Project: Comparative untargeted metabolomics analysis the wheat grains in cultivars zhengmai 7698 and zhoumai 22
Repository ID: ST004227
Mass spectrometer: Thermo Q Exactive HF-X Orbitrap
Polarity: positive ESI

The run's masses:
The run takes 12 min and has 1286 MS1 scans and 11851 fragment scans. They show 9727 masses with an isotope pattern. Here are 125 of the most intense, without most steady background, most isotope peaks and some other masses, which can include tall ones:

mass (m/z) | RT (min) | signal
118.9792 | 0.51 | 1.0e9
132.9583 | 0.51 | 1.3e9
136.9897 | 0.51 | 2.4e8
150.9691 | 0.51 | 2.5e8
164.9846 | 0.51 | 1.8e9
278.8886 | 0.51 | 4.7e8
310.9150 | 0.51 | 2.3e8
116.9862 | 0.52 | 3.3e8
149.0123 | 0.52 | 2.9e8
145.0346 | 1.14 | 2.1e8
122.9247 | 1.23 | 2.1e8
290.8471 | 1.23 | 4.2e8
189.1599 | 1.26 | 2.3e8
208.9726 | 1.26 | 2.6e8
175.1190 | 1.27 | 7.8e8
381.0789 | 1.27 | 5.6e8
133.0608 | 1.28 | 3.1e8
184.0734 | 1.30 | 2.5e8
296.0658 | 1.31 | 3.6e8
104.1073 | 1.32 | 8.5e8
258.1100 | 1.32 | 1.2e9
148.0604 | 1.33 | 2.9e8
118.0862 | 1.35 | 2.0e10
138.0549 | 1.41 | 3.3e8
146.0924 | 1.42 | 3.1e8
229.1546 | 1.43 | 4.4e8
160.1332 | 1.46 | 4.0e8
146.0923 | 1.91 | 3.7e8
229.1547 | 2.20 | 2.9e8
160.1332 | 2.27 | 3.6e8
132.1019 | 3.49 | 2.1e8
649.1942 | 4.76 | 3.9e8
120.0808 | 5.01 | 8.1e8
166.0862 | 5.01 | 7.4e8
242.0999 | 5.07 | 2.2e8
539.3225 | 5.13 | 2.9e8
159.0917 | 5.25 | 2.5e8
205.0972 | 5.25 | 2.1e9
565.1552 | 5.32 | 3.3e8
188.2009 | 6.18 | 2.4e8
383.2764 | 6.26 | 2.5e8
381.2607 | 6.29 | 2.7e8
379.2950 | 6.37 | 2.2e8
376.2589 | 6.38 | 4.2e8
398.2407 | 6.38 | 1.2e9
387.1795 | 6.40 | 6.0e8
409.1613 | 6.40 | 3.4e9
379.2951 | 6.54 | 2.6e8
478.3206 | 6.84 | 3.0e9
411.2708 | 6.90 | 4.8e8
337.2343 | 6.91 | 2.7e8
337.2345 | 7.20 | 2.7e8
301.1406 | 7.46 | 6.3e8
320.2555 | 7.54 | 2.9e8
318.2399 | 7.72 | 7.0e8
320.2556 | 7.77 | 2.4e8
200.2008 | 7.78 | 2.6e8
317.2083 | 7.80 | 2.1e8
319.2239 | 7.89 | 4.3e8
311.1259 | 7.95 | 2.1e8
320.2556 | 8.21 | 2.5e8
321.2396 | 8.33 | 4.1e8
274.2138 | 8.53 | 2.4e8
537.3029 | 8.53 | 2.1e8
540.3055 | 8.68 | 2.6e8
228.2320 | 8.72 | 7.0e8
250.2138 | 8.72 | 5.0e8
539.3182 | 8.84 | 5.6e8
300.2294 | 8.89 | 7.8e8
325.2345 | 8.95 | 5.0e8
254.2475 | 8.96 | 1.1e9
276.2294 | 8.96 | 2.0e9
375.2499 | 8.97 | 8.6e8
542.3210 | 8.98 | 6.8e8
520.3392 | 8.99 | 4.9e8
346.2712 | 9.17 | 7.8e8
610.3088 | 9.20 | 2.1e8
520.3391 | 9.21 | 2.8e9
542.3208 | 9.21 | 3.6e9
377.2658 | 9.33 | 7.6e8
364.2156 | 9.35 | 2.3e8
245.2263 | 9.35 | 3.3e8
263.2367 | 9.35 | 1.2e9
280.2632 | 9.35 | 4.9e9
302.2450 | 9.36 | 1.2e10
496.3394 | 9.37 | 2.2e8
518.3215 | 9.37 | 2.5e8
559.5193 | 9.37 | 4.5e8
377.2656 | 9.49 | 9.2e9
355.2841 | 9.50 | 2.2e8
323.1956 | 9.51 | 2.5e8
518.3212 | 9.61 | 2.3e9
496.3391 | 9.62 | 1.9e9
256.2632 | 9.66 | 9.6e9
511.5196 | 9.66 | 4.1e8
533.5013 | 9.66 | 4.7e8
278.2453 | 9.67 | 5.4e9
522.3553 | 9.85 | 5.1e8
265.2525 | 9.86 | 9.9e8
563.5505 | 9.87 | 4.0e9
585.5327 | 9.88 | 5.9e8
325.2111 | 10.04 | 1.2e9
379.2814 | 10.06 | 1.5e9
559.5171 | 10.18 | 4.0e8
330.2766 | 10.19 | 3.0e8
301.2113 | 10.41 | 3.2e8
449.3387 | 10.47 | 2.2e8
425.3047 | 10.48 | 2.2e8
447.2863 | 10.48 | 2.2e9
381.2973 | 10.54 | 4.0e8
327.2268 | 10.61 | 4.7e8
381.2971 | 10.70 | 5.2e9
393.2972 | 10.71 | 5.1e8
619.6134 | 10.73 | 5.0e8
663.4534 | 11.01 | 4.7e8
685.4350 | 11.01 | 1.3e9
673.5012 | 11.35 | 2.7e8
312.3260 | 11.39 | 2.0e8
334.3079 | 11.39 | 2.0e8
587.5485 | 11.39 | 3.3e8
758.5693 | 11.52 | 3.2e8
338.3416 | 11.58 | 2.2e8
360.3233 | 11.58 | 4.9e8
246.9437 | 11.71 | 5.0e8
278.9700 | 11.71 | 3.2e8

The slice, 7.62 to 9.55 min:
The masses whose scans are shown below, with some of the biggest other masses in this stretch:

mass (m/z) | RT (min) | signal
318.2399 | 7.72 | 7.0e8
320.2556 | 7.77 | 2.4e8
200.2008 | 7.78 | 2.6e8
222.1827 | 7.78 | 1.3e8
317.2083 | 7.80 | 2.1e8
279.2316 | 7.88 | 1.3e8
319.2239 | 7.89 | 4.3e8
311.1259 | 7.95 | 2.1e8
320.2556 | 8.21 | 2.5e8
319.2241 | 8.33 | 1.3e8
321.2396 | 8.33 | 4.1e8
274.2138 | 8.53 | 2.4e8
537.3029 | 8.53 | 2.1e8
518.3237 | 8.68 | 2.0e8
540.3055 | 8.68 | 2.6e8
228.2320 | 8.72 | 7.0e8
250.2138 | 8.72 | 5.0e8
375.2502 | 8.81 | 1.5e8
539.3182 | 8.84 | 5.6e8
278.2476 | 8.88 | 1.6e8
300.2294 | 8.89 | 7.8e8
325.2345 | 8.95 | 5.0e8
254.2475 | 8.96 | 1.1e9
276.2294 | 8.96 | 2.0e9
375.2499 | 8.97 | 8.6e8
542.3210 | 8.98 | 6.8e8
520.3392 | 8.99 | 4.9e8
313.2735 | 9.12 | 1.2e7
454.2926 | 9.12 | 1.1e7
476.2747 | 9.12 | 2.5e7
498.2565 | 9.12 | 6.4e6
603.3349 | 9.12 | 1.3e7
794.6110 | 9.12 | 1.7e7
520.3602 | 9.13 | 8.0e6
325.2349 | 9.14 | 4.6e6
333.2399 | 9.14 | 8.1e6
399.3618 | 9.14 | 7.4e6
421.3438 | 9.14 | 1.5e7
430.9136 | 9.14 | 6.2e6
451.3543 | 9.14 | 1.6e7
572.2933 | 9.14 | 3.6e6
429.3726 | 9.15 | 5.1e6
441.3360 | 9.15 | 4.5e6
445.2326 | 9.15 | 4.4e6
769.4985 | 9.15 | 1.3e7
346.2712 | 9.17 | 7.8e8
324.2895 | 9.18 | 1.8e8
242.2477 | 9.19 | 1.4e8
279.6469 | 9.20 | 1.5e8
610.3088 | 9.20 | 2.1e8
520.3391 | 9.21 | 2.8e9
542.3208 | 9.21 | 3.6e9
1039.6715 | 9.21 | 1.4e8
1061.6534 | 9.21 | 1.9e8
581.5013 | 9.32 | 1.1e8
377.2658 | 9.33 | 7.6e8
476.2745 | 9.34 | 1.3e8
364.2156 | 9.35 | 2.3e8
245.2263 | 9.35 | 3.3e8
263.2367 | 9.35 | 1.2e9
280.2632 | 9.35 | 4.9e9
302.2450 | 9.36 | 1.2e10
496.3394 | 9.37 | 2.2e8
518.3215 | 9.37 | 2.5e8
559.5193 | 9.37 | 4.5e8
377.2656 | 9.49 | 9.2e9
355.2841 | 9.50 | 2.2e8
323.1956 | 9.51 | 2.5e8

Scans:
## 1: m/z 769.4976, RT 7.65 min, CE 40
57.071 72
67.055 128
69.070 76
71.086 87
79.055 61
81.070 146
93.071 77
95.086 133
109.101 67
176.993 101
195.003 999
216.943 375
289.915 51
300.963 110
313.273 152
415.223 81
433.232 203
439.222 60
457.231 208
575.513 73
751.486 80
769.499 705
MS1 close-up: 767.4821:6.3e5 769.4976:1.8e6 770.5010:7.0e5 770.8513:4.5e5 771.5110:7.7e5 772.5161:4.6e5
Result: Likely formula C40H75O10P ([M+Na]+, ion C40H75NaO10P+). Estimated probability 0.91. Class: Glycerophospholipids. This scan alone may not settle the call.
Peak formulas, by exact mass: 57.071 = C4H9+ | 67.055 = C5H7+ | 69.070 = C5H9+ | 71.086 = C5H11+ | 79.055 = C6H7+ | 81.070 = C6H9+ | 93.071 = C7H9+ | 95.086 = C7H11+ | 109.101 = C8H13+ | 176.993 = C3H7NaO5P+ | 195.003 = C3H9NaO6P+ | 313.273 = C19H37O3+ | 415.223 = C19H37NaO6P+ | 433.232 = C19H39NaO7P+ | 439.222 = C21H37NaO6P+ | 769.499 = C40H75NaO10P+ precursor

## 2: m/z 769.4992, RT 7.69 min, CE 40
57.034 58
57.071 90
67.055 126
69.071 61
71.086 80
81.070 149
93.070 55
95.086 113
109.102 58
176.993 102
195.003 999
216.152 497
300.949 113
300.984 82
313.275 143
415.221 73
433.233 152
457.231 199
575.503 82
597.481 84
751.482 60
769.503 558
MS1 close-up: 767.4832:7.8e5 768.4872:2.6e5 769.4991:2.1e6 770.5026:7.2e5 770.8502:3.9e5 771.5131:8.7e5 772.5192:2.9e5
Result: Likely formula C40H75O10P ([M+Na]+, ion C40H75NaO10P+). This scan alone may not settle the call. Estimated probability 0.91.
Peak formulas, by exact mass: 57.034 = C3H5O+ | 57.071 = C4H9+ | 67.055 = C5H7+ | 69.071 = C5H9+ | 71.086 = C5H11+ | 81.070 = C6H9+ | 93.070 = C7H9+ | 95.086 = C7H11+ | 109.102 = C8H13+ | 176.993 = C3H7NaO5P+ | 195.003 = C3H9NaO6P+ | 216.152 = C15H20O+• | 313.275 = C19H37O3+ | 433.233 = C19H39NaO7P+ | 769.503 = C40H75NaO10P+ precursor

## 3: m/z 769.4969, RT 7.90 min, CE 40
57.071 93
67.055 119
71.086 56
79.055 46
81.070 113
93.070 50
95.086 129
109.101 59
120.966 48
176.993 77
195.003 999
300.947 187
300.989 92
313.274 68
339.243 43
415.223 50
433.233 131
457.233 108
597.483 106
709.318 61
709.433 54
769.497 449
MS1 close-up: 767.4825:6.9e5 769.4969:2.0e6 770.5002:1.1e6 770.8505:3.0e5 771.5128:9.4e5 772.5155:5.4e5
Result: Likely formula C40H75O10P ([M+Na]+, ion C40H75NaO10P+). Estimated probability 0.90. Class: Glycerophospholipids. This scan alone may not settle the call.
Peak formulas, by exact mass: 57.071 = C4H9+ | 67.055 = C5H7+ | 71.086 = C5H11+ | 79.055 = C6H7+ | 81.070 = C6H9+ | 93.070 = C7H9+ | 95.086 = C7H11+ | 109.101 = C8H13+ | 176.993 = C3H7NaO5P+ | 195.003 = C3H9NaO6P+ | 313.274 = C19H37O3+ | 415.223 = C19H37NaO6P+ | 433.233 = C19H39NaO7P+ | 457.233 = C21H39NaO7P+ | 769.497 = C40H75NaO10P+ precursor

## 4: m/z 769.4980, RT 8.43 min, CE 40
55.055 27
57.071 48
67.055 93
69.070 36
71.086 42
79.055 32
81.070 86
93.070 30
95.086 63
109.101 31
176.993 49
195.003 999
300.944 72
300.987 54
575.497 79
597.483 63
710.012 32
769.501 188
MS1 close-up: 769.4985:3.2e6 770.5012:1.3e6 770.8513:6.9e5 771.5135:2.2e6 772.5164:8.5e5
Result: Likely formula C40H75O10P ([M+Na]+, ion C40H75NaO10P+). Estimated probability 0.95. Class: Glycerophospholipids.
Peak formulas, by exact mass: 57.071 = C4H9+ | 67.055 = C5H7+ | 71.086 = C5H11+ | 81.070 = C6H9+ | 95.086 = C7H11+ | 176.993 = C3H7NaO5P+ | 195.003 = C3H9NaO6P+ | 769.501 = C40H75NaO10P+ precursor

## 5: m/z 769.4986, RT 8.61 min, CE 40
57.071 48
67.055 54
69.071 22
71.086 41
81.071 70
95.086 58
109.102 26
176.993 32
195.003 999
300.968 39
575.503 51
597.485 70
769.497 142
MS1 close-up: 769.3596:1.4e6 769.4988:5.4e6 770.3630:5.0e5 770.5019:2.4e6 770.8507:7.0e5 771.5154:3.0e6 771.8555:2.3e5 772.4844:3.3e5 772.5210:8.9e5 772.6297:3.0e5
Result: Likely formula C40H75O10P ([M+Na]+, ion C40H75NaO10P+). Estimated probability 0.96. Class: Glycerophospholipids.
Peak formulas, by exact mass: 57.071 = C4H9+ | 67.055 = C5H7+ | 71.086 = C5H11+ | 81.071 = C6H9+ | 95.086 = C7H11+ | 195.003 = C3H9NaO6P+ | 769.497 = C40H75NaO10P+ precursor

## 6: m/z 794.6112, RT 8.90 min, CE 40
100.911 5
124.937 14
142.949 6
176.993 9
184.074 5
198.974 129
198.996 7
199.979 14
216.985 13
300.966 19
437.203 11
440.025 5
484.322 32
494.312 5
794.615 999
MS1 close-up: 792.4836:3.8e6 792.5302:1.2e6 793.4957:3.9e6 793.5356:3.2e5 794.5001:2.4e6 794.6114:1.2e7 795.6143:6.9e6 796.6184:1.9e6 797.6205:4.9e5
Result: The ion is C44H85NNaO9+. This ion alone may not settle the call.

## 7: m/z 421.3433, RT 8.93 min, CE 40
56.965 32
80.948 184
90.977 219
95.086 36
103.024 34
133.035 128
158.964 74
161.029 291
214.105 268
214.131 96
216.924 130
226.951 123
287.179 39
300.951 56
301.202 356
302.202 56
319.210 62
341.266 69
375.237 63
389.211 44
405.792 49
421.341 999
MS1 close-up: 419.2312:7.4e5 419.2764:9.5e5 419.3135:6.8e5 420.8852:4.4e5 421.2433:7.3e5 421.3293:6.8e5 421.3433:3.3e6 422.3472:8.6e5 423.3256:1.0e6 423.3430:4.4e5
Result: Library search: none. Formula: undetermined. Small ions: 95.086 C7H11+.

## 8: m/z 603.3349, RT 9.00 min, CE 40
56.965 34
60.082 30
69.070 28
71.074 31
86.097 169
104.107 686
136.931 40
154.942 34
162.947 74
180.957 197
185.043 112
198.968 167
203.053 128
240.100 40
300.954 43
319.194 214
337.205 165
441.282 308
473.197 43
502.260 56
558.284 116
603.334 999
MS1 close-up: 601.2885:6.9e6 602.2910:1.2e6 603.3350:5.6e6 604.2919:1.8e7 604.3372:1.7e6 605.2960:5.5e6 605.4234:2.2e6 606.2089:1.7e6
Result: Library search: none. Formula: undetermined. Losses from the precursor: C6H10O5 to 441.282. Small ions: 104.107 C5H14NO+, 86.097 C5H12N+. Commonly read as 104.107 (choline), 86.097 (leucine or isoleucine immonium), though other structures fit.

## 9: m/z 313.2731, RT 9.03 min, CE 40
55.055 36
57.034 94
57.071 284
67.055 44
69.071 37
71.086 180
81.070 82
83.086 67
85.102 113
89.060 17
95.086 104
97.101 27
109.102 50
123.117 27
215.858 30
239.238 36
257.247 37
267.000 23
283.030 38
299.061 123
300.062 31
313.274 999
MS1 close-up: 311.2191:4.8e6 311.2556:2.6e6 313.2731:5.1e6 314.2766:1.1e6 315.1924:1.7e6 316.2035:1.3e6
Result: This mass peaks at the same time as that of scan 1, whose fragments include this mass, so it may be a piece broken off in the ion source. Going by this scan only: Probably MG 16:0, C19H38O4, as [M+H-H2O]+. Estimated probability 0.74.
Peak formulas, by exact mass: 55.055 = C4H7+ | 57.034 = C3H5O+ | 57.071 = C4H9+ | 67.055 = C5H7+ | 69.071 = C5H9+ | 71.086 = C5H11+ | 81.070 = C6H9+ | 83.086 = C6H11+ | 85.102 = C6H13+ | 95.086 = C7H11+ | 97.101 = C7H13+ | 109.102 = C8H13+ | 123.117 = C9H15+ | 239.238 = C16H31O+ | 257.247 = C16H33O2+ | 313.274 = C19H37O3+ precursor

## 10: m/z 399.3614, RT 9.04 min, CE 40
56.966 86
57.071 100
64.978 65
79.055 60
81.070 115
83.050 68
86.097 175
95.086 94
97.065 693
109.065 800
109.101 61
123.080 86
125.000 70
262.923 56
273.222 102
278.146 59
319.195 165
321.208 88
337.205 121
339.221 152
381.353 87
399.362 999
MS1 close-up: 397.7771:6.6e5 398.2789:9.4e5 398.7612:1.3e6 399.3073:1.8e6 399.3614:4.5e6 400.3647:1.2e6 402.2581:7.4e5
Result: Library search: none. Formula: undetermined. Losses from the precursor: H2O to 381.353. Small ions: 109.101 C8H13+, 109.065 C7H9O+, 97.065 C6H9O+, 95.086 C7H11+, 86.097 C5H12N+, 83.050 C5H7O+, 81.070 C6H9+, 79.055 C6H7+.

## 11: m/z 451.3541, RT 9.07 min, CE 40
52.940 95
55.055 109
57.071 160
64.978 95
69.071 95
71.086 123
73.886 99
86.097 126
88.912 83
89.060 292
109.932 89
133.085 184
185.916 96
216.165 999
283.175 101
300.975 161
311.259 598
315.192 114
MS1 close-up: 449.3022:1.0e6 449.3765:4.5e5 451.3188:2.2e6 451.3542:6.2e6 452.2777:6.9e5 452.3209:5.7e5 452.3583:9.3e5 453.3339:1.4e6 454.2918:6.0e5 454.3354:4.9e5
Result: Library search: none. Formula: undetermined. Small ions: 89.060 C4H9O2+, 86.097 C5H12N+, 71.086 C5H11+, 69.071 C5H9+, 57.071 C4H9+, 55.055 C4H7+. Commonly read as 89.060 (polyethylene glycol unit), though other structures fit.

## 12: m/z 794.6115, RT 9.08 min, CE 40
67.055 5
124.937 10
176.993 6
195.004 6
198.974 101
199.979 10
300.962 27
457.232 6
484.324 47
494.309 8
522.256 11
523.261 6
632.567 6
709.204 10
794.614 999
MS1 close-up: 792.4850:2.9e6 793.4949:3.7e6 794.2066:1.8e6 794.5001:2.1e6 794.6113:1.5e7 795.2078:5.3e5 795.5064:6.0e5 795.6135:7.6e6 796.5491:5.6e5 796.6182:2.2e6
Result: The ion is C44H85NNaO9+. This ion alone may not settle the call.

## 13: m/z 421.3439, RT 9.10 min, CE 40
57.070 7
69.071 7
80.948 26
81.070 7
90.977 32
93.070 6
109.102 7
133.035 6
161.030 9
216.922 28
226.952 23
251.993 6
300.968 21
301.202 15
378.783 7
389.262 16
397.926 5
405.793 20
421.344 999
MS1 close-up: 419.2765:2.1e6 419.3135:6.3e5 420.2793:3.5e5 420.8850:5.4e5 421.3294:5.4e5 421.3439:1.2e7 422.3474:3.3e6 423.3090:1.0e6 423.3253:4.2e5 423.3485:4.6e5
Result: The ion is C28H46NaO+. This ion alone may not settle the call.

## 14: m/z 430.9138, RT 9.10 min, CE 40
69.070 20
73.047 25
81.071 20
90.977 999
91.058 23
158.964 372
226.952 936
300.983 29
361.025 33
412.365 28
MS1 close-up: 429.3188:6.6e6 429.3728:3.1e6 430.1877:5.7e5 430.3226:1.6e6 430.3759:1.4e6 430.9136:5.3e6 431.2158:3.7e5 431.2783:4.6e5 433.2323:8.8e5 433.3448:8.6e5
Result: Likely salt cluster ion. Estimated probability 0.84.

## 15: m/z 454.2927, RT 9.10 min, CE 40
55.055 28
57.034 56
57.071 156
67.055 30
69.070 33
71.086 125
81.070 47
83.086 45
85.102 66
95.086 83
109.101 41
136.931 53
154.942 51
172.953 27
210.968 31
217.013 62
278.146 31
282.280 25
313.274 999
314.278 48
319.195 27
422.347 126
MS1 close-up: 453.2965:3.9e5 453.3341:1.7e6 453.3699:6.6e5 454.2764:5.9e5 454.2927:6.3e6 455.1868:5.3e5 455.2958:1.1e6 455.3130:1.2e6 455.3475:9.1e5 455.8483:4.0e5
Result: lysophosphatidylethanolamine; LPE 16:0; C21H44NO7P; [M+H]+.
Peak formulas, by exact mass: 57.034 = C3H5O+ | 57.071 = C4H9+ | 71.086 = C5H11+ | 81.070 = C6H9+ | 83.086 = C6H11+ | 85.102 = C6H13+ | 95.086 = C7H11+ | 109.101 = C8H13+ | 313.274 = C19H37O3+

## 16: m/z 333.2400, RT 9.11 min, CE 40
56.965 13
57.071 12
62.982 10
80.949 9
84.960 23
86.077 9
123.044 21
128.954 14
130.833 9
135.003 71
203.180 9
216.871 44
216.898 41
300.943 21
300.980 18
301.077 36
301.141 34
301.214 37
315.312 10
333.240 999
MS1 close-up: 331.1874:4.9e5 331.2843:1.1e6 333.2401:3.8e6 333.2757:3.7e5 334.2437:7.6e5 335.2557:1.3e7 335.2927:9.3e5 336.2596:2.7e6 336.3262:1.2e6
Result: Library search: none. Formula: undetermined. Losses from the precursor: CH4O to 301.214. Small ions: 123.044 C7H7O2+.

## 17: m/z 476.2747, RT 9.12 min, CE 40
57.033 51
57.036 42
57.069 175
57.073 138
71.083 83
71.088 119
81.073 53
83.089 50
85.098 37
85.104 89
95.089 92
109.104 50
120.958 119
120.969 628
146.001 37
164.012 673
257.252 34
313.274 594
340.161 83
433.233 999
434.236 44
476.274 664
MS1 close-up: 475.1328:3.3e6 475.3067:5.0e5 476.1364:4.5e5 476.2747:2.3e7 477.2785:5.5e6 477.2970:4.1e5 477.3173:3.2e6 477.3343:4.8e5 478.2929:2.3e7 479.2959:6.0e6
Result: Comes out with scan 15, and together they fit one molecule, C21H44NO7P, as [M+H]+ there and [M+Na]+ here. A weak lead: LPE 16:0, C21H44NO7P, [M+Na]+. This ion alone may not settle the call. Estimated probability 0.63.
Peak formulas, by exact mass: 120.969 = C2H2O4P+ | 313.274 = C19H37O3+ | 433.233 = C19H39NaO7P+ | 476.274 = C21H44NNaO7P+ precursor

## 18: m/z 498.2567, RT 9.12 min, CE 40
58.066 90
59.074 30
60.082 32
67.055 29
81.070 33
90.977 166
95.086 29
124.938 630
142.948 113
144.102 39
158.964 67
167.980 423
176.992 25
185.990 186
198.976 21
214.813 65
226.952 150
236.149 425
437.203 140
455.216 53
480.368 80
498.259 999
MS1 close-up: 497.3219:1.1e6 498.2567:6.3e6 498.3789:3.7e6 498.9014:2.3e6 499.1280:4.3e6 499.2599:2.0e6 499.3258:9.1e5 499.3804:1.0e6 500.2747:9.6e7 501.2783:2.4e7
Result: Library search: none. Formula: undetermined. Small ions: 81.070 C6H9+, 58.066 C3H8N+. The spectrum may be mixed.

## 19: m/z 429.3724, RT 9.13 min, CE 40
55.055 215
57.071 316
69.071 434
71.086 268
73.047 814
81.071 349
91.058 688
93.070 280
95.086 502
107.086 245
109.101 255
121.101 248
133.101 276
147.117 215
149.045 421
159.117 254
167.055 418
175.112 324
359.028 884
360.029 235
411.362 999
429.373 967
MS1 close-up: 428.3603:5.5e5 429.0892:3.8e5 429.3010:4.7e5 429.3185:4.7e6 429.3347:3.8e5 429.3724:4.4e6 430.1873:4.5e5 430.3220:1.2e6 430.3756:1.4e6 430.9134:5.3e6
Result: Likely formula C29H48O2 ([M+H]+, ion C29H49O2+). Estimated probability 0.90. The spectrum may be mixed.
Ranked candidates for C29H48O2 [M+H]+: CCC(CCC(C)C1CCC2C3C(=O)C=C4CC(O)CCC4(C)C3CCC12C)C(C)C 0.18 | CCC(CCC(C)C1CCC2C3C(C=O)=C4CC(O)CCC4(C)C3CCC12C)C(C)C 0.06 | 1alpha-Hydroxyvitamin D5, C=C1C(=CC=C2CCCC3(C)C2CCC3C(C)CCC(CC)C(C)C)CC(O)CC1O 0.03 | Stigmastane-3,6-dione, CCC(CCC(C)C1CCC2C3CC(=O)C4CC(=O)CCC4(C)C3CCC12C)C(C)C 0.03 | none of these 0.70
Peak formulas, by exact mass: 55.055 = C4H7+ | 57.071 = C4H9+ | 69.071 = C5H9+ | 71.086 = C5H11+ | 81.071 = C6H9+ | 93.070 = C7H9+ | 95.086 = C7H11+ | 107.086 = C8H11+ | 109.101 = C8H13+ | 121.101 = C9H13+ | 133.101 = C10H13+ | 147.117 = C11H15+ | 159.117 = C12H15+ | 175.112 = C12H15O+ | 411.362 = C29H47O+ | 429.373 = C29H49O2+ precursor

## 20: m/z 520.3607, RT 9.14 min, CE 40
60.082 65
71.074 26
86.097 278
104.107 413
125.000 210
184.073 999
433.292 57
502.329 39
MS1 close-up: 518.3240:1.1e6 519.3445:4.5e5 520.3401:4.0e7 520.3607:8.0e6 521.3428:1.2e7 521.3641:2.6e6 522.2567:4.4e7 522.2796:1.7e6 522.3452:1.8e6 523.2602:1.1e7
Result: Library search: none. Ranked ion formulas (unconfirmed): C28H51NNaO6+ 0.46. Small ions: 104.107 C5H14NO+, 86.097 C5H12N+, 60.082 C3H10N+. Commonly read as 104.107 (choline), though other structures fit. The spectrum may be mixed.

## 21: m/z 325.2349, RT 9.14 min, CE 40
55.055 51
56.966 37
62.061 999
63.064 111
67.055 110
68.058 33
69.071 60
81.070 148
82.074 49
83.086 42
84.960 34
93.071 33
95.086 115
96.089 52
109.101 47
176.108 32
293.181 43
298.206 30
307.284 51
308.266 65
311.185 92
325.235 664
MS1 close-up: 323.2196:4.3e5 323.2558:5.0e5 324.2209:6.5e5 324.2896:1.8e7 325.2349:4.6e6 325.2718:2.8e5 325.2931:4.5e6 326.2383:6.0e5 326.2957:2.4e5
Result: The ion is C17H34NaO4+. This ion alone may not settle the call. The spectrum may be mixed.

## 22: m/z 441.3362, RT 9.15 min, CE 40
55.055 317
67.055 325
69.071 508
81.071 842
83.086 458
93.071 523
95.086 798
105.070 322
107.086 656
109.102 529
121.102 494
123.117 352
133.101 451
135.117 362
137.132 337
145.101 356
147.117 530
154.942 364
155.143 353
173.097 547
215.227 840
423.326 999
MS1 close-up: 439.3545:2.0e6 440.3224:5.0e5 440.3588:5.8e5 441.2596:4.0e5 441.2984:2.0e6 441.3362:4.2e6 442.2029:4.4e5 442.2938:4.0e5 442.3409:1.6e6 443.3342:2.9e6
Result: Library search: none. Formula: undetermined. Losses from the precursor: H2O to 423.326. Small ions: 155.143 C10H19O+, 147.117 C11H15+, 145.101 C11H13+, 135.117 C10H15+, 133.101 C10H13+, 123.117 C9H15+, 121.102 C9H13+, 109.102 C8H13+, 107.086 C8H11+, 105.070 C8H9+, 95.086 C7H11+, 93.071 C7H9+, 83.086 C6H11+, 81.071 C6H9+, 69.071 C5H9+, 67.055 C5H7+, 55.055 C4H7+.

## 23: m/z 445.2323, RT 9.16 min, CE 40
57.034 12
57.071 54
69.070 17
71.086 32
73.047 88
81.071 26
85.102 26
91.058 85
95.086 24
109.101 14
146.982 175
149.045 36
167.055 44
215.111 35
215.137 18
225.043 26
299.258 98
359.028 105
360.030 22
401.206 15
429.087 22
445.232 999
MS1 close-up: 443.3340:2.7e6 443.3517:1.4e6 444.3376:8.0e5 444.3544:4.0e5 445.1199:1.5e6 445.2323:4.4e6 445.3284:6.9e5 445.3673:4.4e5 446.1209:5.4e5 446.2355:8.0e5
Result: Ion formula probably C20H39NaO7P+. The call may need more than this one scan.

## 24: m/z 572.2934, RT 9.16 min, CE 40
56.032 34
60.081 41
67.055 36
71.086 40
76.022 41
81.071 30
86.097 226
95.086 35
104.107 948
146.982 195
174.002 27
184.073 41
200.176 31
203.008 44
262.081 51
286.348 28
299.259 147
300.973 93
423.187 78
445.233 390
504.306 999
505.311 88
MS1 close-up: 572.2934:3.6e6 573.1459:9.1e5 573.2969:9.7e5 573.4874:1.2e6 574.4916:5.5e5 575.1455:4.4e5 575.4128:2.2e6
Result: Ion formula probably C25H42N5O10+. The call may need more than this one scan. Estimated probability 0.80.
Peak formulas, by exact mass: 60.081 = C3H10N+ | 86.097 = C5H12N+ | 104.107 = C5H14NO+ | 299.259 = C18H35O3+ | 423.187 = C19H27N4O7+

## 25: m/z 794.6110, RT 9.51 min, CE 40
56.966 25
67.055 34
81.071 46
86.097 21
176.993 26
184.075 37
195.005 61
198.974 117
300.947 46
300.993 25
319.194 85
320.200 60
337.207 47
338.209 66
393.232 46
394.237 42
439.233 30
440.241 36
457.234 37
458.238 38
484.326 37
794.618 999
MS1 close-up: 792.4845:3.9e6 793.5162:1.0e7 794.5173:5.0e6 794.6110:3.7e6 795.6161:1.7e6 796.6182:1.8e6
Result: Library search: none. Formula: undetermined. Small ions: 86.097 C5H12N+, 81.071 C6H9+, 67.055 C5H7+. The spectrum may be mixed.

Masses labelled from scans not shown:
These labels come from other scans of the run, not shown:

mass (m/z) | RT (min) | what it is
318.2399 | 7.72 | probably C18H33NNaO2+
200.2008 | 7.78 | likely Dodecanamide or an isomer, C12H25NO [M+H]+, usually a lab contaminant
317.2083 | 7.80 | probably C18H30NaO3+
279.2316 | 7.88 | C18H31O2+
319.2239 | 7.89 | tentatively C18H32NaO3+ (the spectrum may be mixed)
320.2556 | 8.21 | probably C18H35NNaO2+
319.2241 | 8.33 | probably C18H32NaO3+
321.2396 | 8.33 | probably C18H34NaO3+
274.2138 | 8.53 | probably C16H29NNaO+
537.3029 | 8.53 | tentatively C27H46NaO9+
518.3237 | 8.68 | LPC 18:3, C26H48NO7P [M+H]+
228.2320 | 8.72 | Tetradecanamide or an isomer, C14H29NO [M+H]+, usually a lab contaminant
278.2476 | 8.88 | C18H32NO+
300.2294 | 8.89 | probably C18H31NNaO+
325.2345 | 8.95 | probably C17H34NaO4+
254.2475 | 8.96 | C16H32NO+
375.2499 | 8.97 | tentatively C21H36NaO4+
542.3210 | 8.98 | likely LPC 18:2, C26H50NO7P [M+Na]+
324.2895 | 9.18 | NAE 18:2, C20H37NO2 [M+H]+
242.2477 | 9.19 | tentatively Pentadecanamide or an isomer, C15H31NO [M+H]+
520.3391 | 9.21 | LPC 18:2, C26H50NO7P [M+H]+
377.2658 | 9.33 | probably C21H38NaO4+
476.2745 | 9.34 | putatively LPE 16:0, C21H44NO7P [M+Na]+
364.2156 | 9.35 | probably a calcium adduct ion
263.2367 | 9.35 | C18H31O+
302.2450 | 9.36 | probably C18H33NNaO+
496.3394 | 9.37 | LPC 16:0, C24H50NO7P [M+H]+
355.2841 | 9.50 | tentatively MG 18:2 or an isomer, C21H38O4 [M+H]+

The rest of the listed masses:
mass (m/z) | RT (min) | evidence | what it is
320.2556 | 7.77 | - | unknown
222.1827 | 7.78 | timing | probably [M+Na]+ of the molecule that gives 200.2008 (likely Dodecanamide or an isomer), usually a lab contaminant
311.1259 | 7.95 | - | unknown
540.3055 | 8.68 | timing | probably [M+Na]+ of the molecule that gives 518.3237 (LPC 18:3)
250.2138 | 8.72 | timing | probably [M+Na]+ of the molecule that gives 228.2320 (Tetradecanamide or an isomer), usually a lab contaminant
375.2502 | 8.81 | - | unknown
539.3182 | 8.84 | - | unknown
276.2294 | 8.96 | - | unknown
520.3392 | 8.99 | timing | probably [M+H]+ of the molecule that gives 542.3210 (likely LPC 18:2)
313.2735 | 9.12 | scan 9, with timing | likely MG 16:0, C19H38O4 [M+H-H2O]+, though it may just be an in-source fragment of the molecule that gives 454.2926 (LPE 16:0)
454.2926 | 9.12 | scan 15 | LPE 16:0, C21H44NO7P [M+H]+
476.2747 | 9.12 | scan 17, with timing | probably [M+Na]+ of the molecule that gives 454.2926 (LPE 16:0)
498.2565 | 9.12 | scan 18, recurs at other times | unknown (perhaps background, or a peak's tail)
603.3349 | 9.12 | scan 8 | unknown
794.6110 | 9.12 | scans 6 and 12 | probably C44H85NNaO9+
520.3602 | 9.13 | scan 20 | unknown
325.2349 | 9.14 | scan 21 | probably C17H34NaO4+ (the spectrum may be mixed)
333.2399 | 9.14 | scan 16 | unknown
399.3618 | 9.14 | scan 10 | unknown
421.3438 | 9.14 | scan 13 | probably C28H46NaO+
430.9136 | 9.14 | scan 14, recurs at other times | probably a salt cluster ion (perhaps background, or a peak's tail)
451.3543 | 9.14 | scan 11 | unknown
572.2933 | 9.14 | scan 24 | tentatively C25H42N5O10+
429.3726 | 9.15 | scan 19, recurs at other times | probably C29H48O2 [M+H]+ (the spectrum may be mixed) (perhaps background, or a peak's tail)
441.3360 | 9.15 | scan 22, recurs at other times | unknown (perhaps background, or a peak's tail)
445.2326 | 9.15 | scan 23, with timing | C20H39NaO7P+, probably an in-source fragment of the molecule that gives 572.2933 (tentatively C25H42N5O10+)
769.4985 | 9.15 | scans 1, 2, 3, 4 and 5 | probably C40H75O10P [M+Na]+
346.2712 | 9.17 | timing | probably [M+Na]+ of the molecule that gives 324.2895 (NAE 18:2)
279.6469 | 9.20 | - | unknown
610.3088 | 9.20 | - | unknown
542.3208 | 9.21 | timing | probably [M+Na]+ of the molecule that gives 520.3391 (LPC 18:2)
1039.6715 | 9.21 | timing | probably [2M+H]+ of the molecule that gives 520.3391 (LPC 18:2)
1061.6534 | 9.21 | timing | probably [2M+Na]+ of the molecule that gives 520.3391 (LPC 18:2)
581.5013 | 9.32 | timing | probably [2M+Na]+ of the molecule that gives 302.2450 (C18H33NO)
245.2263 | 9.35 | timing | probably [M+H-H2O]+ of the molecule that gives 263.2367 (C18H30O)
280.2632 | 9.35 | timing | probably [M+H]+ of the molecule that gives 302.2450 (C18H33NO)
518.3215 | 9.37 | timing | probably [M+Na]+ of the molecule that gives 496.3394 (LPC 16:0)
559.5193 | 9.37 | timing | probably [2M+H]+ of the molecule that gives 302.2450 (C18H33NO)
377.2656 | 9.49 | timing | probably [M+Na]+ of the molecule that gives 355.2841 (tentatively MG 18:2 or an isomer)
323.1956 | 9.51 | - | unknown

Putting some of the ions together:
- At 7.78 min, 2 masses probably come from one molecule, likely Dodecanamide or an isomer (C12H25NO), usually a lab contaminant: 200.2008 [M+H]+ and 222.1827 [M+Na]+.
- At 8.68 min, 2 masses probably come from one molecule, LPC 18:3 (C26H48NO7P): 518.3237 [M+H]+ and 540.3055 [M+Na]+.
- At 8.72 min, 2 masses probably come from one molecule, Tetradecanamide or an isomer (C14H29NO), usually a lab contaminant: 228.2320 [M+H]+ and 250.2138 [M+Na]+.
- At 8.98 min, 2 masses probably come from one molecule, likely LPC 18:2 (C26H50NO7P): 542.3210 [M+Na]+ and 520.3392 [M+H]+.
- At 9.12 min, 2 masses probably come from one molecule, LPE 16:0 (C21H44NO7P): 454.2926 [M+H]+ and 476.2747 [M+Na]+.
- At 9.18 min, 2 masses probably come from one molecule, NAE 18:2 (C20H37NO2): 324.2895 [M+H]+ and 346.2712 [M+Na]+.
- At 9.21 min, 4 masses probably come from one molecule, LPC 18:2 (C26H50NO7P): 520.3391 [M+H]+, 542.3208 [M+Na]+, 1039.6715 [2M+H]+ and 1061.6534 [2M+Na]+.
- At 9.35 min, 2 masses probably come from one molecule, C18H30O: 263.2367 [M+H]+ and 245.2263 [M+H-H2O]+.
- At 9.36 min, 4 masses probably come from one molecule, C18H33NO: 302.2450 [M+Na]+, 280.2632 [M+H]+, 559.5193 [2M+H]+ and 581.5013 [2M+Na]+.
- At 9.37 min, 2 masses probably come from one molecule, LPC 16:0 (C24H50NO7P): 496.3394 [M+H]+ and 518.3215 [M+Na]+.
- At 9.50 min, 2 masses probably come from one molecule, tentatively MG 18:2 or an isomer (C21H38O4): 355.2841 [M+H]+ and 377.2656 [M+Na]+.